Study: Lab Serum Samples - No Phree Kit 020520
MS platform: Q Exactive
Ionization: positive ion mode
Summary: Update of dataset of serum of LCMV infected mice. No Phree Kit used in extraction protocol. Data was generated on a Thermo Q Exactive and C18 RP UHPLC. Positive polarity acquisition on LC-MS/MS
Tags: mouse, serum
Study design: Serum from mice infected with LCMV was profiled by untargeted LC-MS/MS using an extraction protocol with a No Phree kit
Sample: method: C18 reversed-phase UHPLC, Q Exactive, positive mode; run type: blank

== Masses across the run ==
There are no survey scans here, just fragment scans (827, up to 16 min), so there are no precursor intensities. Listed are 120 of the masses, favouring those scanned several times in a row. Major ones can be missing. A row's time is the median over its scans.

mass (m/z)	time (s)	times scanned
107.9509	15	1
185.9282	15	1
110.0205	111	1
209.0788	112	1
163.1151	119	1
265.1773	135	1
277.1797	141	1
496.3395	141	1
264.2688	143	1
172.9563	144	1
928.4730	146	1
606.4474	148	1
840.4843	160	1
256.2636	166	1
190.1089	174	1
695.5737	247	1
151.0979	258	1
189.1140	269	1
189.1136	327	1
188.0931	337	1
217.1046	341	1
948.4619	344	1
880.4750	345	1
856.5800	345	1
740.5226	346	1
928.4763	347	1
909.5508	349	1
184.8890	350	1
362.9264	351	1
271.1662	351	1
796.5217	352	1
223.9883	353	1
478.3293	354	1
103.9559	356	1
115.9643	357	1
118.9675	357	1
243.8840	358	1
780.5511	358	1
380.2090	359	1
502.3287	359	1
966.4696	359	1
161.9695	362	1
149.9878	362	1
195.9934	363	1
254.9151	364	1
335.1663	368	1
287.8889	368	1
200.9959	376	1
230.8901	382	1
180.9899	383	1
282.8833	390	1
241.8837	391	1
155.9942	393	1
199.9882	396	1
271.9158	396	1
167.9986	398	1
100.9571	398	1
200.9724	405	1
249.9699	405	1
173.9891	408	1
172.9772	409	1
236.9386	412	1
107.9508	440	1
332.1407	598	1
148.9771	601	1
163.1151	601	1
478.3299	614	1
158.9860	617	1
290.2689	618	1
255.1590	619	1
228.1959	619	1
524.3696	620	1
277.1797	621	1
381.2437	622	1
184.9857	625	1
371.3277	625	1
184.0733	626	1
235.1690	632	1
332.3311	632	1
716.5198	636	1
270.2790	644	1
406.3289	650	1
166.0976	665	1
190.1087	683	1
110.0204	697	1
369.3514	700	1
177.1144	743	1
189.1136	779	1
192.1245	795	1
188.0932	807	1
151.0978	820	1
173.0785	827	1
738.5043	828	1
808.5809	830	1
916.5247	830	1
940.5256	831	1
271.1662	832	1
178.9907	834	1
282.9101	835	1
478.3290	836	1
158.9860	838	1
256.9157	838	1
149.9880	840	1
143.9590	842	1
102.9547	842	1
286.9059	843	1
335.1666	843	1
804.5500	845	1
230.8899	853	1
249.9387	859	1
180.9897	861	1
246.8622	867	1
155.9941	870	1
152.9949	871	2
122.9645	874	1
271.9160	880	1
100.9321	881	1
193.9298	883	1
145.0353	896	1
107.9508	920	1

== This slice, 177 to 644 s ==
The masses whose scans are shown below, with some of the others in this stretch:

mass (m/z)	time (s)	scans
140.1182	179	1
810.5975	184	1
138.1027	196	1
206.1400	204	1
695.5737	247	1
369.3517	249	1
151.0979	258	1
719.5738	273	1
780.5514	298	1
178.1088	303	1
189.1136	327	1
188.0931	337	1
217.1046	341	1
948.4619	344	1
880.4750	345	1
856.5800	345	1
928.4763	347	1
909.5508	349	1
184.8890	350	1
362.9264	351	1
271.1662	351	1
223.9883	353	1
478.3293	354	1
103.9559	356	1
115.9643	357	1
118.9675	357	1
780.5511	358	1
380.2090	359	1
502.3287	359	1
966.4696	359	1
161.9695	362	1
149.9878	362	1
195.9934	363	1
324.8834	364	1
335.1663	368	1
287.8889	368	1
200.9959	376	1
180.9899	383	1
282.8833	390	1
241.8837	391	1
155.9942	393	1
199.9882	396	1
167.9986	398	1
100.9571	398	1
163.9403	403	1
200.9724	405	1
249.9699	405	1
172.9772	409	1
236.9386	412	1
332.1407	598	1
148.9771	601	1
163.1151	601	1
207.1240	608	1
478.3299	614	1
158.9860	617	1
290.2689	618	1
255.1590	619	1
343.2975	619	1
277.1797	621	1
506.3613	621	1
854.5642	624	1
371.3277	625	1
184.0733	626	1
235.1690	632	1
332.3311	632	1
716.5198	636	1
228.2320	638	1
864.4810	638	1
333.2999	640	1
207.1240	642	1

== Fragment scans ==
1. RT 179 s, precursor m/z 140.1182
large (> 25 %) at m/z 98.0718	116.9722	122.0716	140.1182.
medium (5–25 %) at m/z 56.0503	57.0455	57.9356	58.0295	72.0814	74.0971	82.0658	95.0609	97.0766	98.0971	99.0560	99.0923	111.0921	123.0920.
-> Ion formula C7H14N3+; adduct and structure open. Estimated probability 0.99.
Fragment ions:
- 56.0503 = C3H6N+ (C4H8N2 lost)
- 57.0455 = C2H5N2+ (C5H9N lost)
- 72.0814 = C4H10N+ (C3H4N2 lost)
- 74.0971 = C4H12N+ (C3H2N2 lost)
- 82.0658 = C5H8N+ (C2H6N2 lost)
- 95.0609 = C5H7N2+ (C2H7N lost)
- 97.0766 = C5H9N2+ (C2H5N lost)
- 98.0718 = C4H8N3+ (C3H6 lost)
- 98.0971 = C6H12N+ (CH2N2 lost)
- 99.0923 = C5H11N2+ (C2H3N lost)
- 111.0921 = C6H11N2+ (CH3N lost)
- 123.0920 = C7H11N2+ (NH3 lost)
- 140.1182 = C7H14N3+ (precursor)

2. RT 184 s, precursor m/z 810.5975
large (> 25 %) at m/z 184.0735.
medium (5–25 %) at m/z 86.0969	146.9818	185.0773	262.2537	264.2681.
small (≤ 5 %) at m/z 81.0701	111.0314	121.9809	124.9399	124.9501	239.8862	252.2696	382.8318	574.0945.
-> Lipid PC 38:4 (C46H84NO8P, [M+H]+); chains and positions are not fixed. Estimated probability 0.94.
Fragment ions:
- 86.0969 = C5H12N+
- 184.0735 = C5H15NO4P+
- 252.2696 = C17H34N+
- 262.2537 = C18H32N+

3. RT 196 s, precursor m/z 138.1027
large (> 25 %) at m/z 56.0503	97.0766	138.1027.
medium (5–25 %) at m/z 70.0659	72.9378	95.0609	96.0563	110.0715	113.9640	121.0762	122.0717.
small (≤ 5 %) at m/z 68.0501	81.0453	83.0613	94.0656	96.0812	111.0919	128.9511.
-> Ion formula C7H12N3+; adduct and structure open. Estimated probability 1.00.
Fragment ions:
- 56.0503 = C3H6N+ (C4H6N2 lost)
- 68.0501 = C4H6N+ (C3H6N2 lost)
- 70.0659 = C4H8N+ (C3H4N2 lost)
- 81.0453 = C4H5N2+ (C3H7N lost)
- 83.0613 = C4H7N2+ (C3H5N lost)
- 94.0656 = C6H8N+ (CH4N2 lost)
- 95.0609 = C5H7N2+ (C2H5N lost)
- 96.0563 = C4H6N3+ (C3H6 lost)
- 96.0812 = C6H10N+ (CH2N2 lost)
- 97.0766 = C5H9N2+ (C2H3N lost)
- 110.0715 = C5H8N3+ (C2H4 lost)
- 111.0919 = C6H11N2+ (HCN lost)
- 121.0762 = C7H9N2+ (NH3 lost)
- 122.0717 = C6H8N3+ (CH4 lost)
- 138.1027 = C7H12N3+ (precursor)

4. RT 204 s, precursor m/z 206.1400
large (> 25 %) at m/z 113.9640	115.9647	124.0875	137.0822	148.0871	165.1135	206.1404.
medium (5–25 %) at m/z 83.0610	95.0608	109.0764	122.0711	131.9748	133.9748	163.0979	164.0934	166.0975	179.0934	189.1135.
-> Ion formula C10H16N5+; adduct and structure open. Another ion of the same compound would help confirm this. Estimated probability 0.97.
Fragment ions:
- 83.0610 = C4H7N2+
- 95.0608 = C5H7N2+
- 109.0764 = C6H9N2+ (C4H7N3 lost)
- 122.0711 = C6H8N3+ (C4H8N2 lost)
- 124.0875 = C6H10N3+ (C4H6N2 lost)
- 137.0822 = C6H9N4+ (C4H7N lost)
- 148.0871 = C8H10N3+ (C2H6N2 lost)
- 163.0979 = C8H11N4+ (C2H5N lost)
- 164.0934 = C7H10N5+ (C3H6 lost)
- 165.1135 = C8H13N4+ (C2H3N lost)
- 189.1135 = C10H13N4+ (NH3 lost)
- 206.1404 = C10H16N5+ (precursor)

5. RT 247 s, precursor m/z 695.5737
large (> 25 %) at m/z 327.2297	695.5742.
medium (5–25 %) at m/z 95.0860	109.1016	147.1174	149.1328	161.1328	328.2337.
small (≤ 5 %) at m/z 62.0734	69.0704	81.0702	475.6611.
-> Lipid CE 20:4 (C47H76O2, [M+Na]+); chains and positions are not fixed. Estimated probability 0.91.
Fragment ions:
- 81.0702 = C6H9+
- 95.0860 = C7H11+
- 109.1016 = C8H13+
- 147.1174 = C11H15+
- 149.1328 = C11H17+
- 161.1328 = C12H17+
- 327.2297 = C20H32NaO2+
- 695.5742 = C47H76NaO2+ (precursor)

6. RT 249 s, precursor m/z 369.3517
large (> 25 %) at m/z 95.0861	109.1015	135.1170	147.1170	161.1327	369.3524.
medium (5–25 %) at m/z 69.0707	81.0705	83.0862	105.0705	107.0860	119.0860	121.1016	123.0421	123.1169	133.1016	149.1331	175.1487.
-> Ion formula C27H45+; adduct and structure open. Estimated probability 1.00.
Fragment ions:
- 69.0707 = C5H9+
- 81.0705 = C6H9+
- 83.0862 = C6H11+
- 95.0861 = C7H11+
- 105.0705 = C8H9+
- 107.0860 = C8H11+
- 109.1015 = C8H13+
- 119.0860 = C9H11+
- 121.1016 = C9H13+
- 123.1169 = C9H15+
- 133.1016 = C10H13+
- 135.1170 = C10H15+
- 147.1170 = C11H15+
- 149.1331 = C11H17+
- 161.1327 = C12H17+
- 175.1487 = C13H19+
- 369.3524 = C27H45+ (precursor)

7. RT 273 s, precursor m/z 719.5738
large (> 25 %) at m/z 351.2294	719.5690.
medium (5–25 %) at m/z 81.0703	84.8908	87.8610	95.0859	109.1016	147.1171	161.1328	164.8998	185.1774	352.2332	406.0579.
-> Likely the lipid CE 22:6 (C49H76O2, [M+Na]+). Estimated probability 0.80.
Fragment ions:
- 81.0703 = C6H9+
- 95.0859 = C7H11+
- 109.1016 = C8H13+
- 147.1171 = C11H15+
- 161.1328 = C12H17+
- 351.2294 = C22H32NaO2+
- 719.5690 = C49H76NaO2+ (precursor)

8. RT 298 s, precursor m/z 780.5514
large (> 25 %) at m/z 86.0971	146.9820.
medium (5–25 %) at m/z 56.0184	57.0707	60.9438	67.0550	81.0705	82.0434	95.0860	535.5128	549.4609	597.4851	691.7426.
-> Likely formula C42H80NO8P ([M+Na]+, ion C42H80NNaO8P+). Estimated probability 0.75.
Fragment ions:
- 57.0707 = C4H9+
- 67.0550 = C5H7+
- 81.0705 = C6H9+
- 86.0971 = C5H12N+
- 95.0860 = C7H11+
- 146.9820 = C2H5NaO4P+
- 535.5128 = C35H67O3+

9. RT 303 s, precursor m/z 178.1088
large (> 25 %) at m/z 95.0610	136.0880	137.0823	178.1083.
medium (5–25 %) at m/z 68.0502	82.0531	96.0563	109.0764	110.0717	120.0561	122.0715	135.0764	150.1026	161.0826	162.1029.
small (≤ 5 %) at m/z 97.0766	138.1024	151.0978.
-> Ion formula C8H12N5+; adduct and structure open. Estimated probability 1.00.
Fragment ions:
- 68.0502 = C4H6N+
- 95.0610 = C5H7N2+ (C3H5N3 lost)
- 96.0563 = C4H6N3+ (C4H6N2 lost)
- 97.0766 = C5H9N2+ (C3H3N3 lost)
- 109.0764 = C6H9N2+ (C2H3N3 lost)
- 110.0717 = C5H8N3+ (C3H4N2 lost)
- 120.0561 = C6H6N3+ (C2H6N2 lost)
- 122.0715 = C6H8N3+ (C2H4N2 lost)
- 136.0880 = C7H10N3+ (CH2N2 lost)
- 137.0823 = C6H9N4+ (C2H3N lost)
- 138.1024 = C7H12N3+ (CN2 lost)
- 151.0978 = C7H11N4+ (HCN lost)
- 161.0826 = C8H9N4+ (NH3 lost)
- 178.1083 = C8H12N5+ (precursor)

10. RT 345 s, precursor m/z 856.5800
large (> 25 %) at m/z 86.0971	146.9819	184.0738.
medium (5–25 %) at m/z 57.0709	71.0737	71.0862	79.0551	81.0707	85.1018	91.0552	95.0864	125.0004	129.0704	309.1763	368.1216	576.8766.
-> Likely the lipid PC 40:6 (C48H84NO8P, [M+Na]+). Estimated probability 0.90.
Fragment ions:
- 57.0709 = C4H9+
- 71.0862 = C5H11+
- 79.0551 = C6H7+
- 81.0707 = C6H9+
- 85.1018 = C6H13+
- 86.0971 = C5H12N+
- 91.0552 = C7H7+
- 95.0864 = C7H11+
- 129.0704 = C10H9+
- 146.9819 = C2H5NaO4P+

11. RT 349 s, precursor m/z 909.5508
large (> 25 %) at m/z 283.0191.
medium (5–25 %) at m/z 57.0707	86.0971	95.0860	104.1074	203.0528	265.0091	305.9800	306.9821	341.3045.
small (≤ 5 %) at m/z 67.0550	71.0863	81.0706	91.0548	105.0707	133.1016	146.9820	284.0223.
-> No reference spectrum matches. No formula scored well. By mass alone: 104.1074 C5H14NO+, 95.0860 C7H11+, 86.0971 C5H12N+, 57.0707 C4H9+.

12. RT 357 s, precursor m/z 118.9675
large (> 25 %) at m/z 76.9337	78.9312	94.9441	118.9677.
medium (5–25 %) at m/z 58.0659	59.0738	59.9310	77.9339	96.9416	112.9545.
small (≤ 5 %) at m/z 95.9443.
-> Reads as inorganic or metal-containing ion. Estimated probability 0.80.

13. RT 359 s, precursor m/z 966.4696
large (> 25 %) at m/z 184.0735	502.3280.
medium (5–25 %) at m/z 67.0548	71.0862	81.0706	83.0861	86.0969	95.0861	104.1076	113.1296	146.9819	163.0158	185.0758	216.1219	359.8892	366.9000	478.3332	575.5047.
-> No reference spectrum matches. No formula scored well. By mass alone: 104.1076 C5H14NO+, 95.0861 C7H11+, 86.0969 C5H12N+, 83.0861 C6H11+, 81.0706 C6H9+, 71.0862 C5H11+, 67.0548 C5H7+.

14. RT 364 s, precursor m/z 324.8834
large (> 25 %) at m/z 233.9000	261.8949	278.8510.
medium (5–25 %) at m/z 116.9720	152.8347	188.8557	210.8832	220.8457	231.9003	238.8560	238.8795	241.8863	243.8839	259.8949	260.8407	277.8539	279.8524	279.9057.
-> Reads as inorganic or metal-containing ion. Estimated probability 0.80.

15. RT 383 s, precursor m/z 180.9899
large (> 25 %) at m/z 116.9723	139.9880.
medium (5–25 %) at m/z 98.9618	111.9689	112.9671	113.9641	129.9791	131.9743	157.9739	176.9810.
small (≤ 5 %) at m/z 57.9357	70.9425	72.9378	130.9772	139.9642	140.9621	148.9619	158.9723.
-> Reads as inorganic or metal-containing ion. Estimated probability 0.80.

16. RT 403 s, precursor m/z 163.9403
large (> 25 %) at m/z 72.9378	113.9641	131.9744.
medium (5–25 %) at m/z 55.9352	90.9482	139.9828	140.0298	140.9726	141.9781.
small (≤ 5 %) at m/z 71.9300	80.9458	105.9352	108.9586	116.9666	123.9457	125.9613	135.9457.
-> Reads as inorganic or metal-containing ion. Estimated probability 0.80.

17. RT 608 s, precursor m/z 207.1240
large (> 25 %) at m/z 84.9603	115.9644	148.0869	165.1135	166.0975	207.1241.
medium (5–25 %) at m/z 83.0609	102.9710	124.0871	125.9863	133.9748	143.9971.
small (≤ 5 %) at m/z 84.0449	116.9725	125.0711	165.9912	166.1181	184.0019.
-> Ion formula C10H15N4O+; adduct and structure open. Estimated probability 0.96.
Fragment ions:
- 83.0609 = C4H7N2+
- 84.0449 = C4H6NO+
- 124.0871 = C6H10N3+ (C4H5NO lost)
- 148.0869 = C8H10N3+ (C2H5NO lost)
- 165.1135 = C8H13N4+ (C2H2O lost)
- 166.0975 = C8H12N3O+ (C2H3N lost)
- 207.1241 = C10H15N4O+ (precursor)

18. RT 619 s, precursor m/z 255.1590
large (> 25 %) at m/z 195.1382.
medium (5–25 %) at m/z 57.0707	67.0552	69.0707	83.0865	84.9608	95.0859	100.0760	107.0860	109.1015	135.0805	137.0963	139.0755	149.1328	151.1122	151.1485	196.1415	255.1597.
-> Likely formula C14H22O4 ([M+H]+, ion C14H23O4+). Estimated probability 0.87.
Fragment ions:
- 57.0707 = C4H9+
- 67.0552 = C5H7+
- 69.0707 = C5H9+
- 83.0865 = C6H11+
- 95.0859 = C7H11+
- 107.0860 = C8H11+
- 109.1015 = C8H13+
- 135.0805 = C9H11O+
- 137.0963 = C9H13O+
- 139.0755 = C8H11O2+
- 149.1328 = C11H17+
- 151.1122 = C10H15O+
- 151.1485 = C11H19+
- 195.1382 = C12H19O2+ (C2H4O2 lost)
- 255.1597 = C14H23O4+ (precursor)

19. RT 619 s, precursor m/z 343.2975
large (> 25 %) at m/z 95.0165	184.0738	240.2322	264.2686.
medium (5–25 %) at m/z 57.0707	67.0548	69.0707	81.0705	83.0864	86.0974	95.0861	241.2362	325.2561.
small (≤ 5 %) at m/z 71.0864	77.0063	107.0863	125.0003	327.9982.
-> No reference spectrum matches. No formula scored well. By mass alone: 95.0861 C7H11+, 86.0974 C5H12N+, 83.0864 C6H11+, 81.0705 C6H9+, 69.0707 C5H9+, 67.0548 C5H7+, 57.0707 C4H9+.

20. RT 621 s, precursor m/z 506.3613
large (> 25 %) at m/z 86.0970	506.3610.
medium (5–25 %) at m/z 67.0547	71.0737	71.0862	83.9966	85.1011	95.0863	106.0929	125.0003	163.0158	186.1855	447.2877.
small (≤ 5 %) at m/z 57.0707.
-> Ion formula C26H53NO6P+; adduct and structure open. Estimated probability 1.00.
Fragment ions:
- 57.0707 = C4H9+
- 67.0547 = C5H7+
- 71.0862 = C5H11+
- 85.1011 = C6H13+
- 86.0970 = C5H12N+
- 95.0863 = C7H11+
- 125.0003 = C2H6O4P+
- 163.0158 = C5H8O4P+
- 186.1855 = C11H24NO+
- 447.2877 = C23H44O6P+ (C3H9N lost)
- 506.3610 = C26H53NO6P+ (precursor)

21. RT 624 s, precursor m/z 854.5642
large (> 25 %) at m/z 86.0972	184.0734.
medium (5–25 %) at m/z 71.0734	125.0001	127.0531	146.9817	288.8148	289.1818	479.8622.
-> Ion formula probably C48H82NNaO8P+. Another ion of the same compound would help confirm this. Estimated probability 0.53.
Fragment ions:
- 86.0972 = C5H12N+
- 146.9817 = C2H5NaO4P+
- 289.1818 = C18H25O3+

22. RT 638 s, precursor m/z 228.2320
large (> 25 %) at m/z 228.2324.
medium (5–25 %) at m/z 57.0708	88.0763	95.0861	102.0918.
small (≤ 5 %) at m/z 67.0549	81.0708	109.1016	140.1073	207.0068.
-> [M+H]+ of C14H29NO; a weak lead is Tetradecanamide, CCCCCCCCCCCCCC(N)=O or something close to it. Estimated probability 0.67.
Fragment ions:
- 57.0708 = C4H9+
- 67.0549 = C5H7+
- 81.0708 = C6H9+
- 88.0763 = C4H10NO+
- 95.0861 = C7H11+
- 102.0918 = C5H12NO+
- 109.1016 = C8H13+
- 228.2324 = C14H30NO+ (precursor)

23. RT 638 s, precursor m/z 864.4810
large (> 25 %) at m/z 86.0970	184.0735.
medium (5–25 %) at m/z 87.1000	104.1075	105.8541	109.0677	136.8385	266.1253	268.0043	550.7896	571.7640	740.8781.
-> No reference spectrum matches. No formula scored well. By mass alone: 104.1075 C5H14NO+, 86.0970 C5H12N+. Often a marker: 104.1075 (choline); isomers are possible.

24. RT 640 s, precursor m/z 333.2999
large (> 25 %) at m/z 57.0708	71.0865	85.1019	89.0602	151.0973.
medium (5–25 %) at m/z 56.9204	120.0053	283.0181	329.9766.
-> [M+H]+ of C19H40O4; a weak lead is 2-[2-(2-tridecoxyethoxy)ethoxy]ethanol, CCCCCCCCCCCCCOCCOCCOCCO or something close to it. Estimated probability 0.52.
Fragment ions:
- 57.0708 = C4H9+
- 71.0865 = C5H11+
- 85.1019 = C6H13+
- 151.0973 = C6H15O4+
Candidates for C19H40O4 [M+H]+, with the chance of each:
- 2-[2-(2-tridecoxyethoxy)ethoxy]ethanol, CCCCCCCCCCCCCOCCOCCOCCO: 0.36
- 2-[2-[2-(11-methyldodecoxy)ethoxy]ethoxy]ethanol, CC(C)CCCCCCCCCCOCCOCCOCCO: 0.04
- none of these: 0.60

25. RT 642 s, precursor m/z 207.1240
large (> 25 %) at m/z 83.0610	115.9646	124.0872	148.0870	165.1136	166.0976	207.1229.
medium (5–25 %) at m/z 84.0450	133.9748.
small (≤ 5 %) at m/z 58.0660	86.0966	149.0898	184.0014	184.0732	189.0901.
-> Ion formula C10H15N4O+; adduct and structure open. Estimated probability 1.00.
Fragment ions:
- 83.0610 = C4H7N2+
- 84.0450 = C4H6NO+
- 124.0872 = C6H10N3+ (C4H5NO lost)
- 148.0870 = C8H10N3+ (C2H5NO lost)
- 165.1136 = C8H13N4+ (C2H2O lost)
- 166.0976 = C8H12N3O+ (C2H3N lost)
- 207.1229 = C10H15N4O+ (precursor)

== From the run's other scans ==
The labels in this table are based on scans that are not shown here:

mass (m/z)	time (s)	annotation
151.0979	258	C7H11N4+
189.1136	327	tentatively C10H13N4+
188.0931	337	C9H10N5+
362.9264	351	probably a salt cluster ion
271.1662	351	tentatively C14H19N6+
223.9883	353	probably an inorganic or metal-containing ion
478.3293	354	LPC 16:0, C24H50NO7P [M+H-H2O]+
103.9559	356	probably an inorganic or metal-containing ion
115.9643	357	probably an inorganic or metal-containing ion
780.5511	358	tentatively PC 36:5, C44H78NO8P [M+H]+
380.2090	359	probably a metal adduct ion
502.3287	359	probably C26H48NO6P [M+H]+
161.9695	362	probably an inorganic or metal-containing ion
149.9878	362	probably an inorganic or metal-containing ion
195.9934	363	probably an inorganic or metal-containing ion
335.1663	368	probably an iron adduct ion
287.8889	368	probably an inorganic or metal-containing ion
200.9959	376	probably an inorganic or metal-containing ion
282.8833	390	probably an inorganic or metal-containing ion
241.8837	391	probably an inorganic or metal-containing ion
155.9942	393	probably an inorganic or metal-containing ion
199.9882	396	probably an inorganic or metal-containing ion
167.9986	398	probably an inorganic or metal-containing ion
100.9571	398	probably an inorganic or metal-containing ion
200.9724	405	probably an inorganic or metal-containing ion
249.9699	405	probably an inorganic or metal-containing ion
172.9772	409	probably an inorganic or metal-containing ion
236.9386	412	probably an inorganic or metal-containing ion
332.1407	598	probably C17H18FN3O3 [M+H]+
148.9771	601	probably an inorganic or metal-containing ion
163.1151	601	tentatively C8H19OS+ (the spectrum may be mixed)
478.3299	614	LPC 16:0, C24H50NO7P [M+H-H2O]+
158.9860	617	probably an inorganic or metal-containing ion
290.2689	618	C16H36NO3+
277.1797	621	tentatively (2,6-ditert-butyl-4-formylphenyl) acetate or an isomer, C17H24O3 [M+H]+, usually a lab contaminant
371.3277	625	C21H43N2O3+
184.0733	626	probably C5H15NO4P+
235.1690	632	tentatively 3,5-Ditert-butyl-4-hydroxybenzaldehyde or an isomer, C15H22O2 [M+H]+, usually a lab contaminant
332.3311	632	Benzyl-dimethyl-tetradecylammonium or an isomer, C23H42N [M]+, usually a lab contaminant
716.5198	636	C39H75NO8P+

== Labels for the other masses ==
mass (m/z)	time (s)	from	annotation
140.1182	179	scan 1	C7H14N3+
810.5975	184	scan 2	PC 38:4, C46H84NO8P [M+H]+
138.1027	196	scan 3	C7H12N3+
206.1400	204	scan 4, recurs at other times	probably C10H16N5+ (perhaps background, or a peak's tail)
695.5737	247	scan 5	CE 20:4, C47H76O2 [M+Na]+
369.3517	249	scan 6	C27H45+
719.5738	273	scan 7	likely CE 22:6, C49H76O2 [M+Na]+
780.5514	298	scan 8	probably C42H80NO8P [M+Na]+
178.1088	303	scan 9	C8H12N5+
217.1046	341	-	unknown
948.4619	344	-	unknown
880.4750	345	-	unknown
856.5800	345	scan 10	likely PC 40:6, C48H84NO8P [M+Na]+
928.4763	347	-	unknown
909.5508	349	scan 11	unknown
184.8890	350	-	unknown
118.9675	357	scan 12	probably an inorganic or metal-containing ion
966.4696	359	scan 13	unknown
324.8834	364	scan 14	probably an inorganic or metal-containing ion
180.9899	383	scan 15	probably an inorganic or metal-containing ion
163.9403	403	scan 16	probably an inorganic or metal-containing ion
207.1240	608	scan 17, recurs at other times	C10H15N4O+ (perhaps background, or a peak's tail)
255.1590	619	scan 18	probably C14H22O4 [M+H]+
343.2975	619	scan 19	unknown
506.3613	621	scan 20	C26H53NO6P+
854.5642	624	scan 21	tentatively C48H82NNaO8P+
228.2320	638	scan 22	tentatively Tetradecanamide or an isomer, C14H29NO [M+H]+, usually a lab contaminant
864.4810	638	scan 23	unknown
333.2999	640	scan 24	tentatively 2-[2-(2-tridecoxyethoxy)ethoxy]ethanol or an isomer, C19H40O4 [M+H]+, usually a lab contaminant
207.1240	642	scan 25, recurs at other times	C10H15N4O+ (perhaps background, or a peak's tail)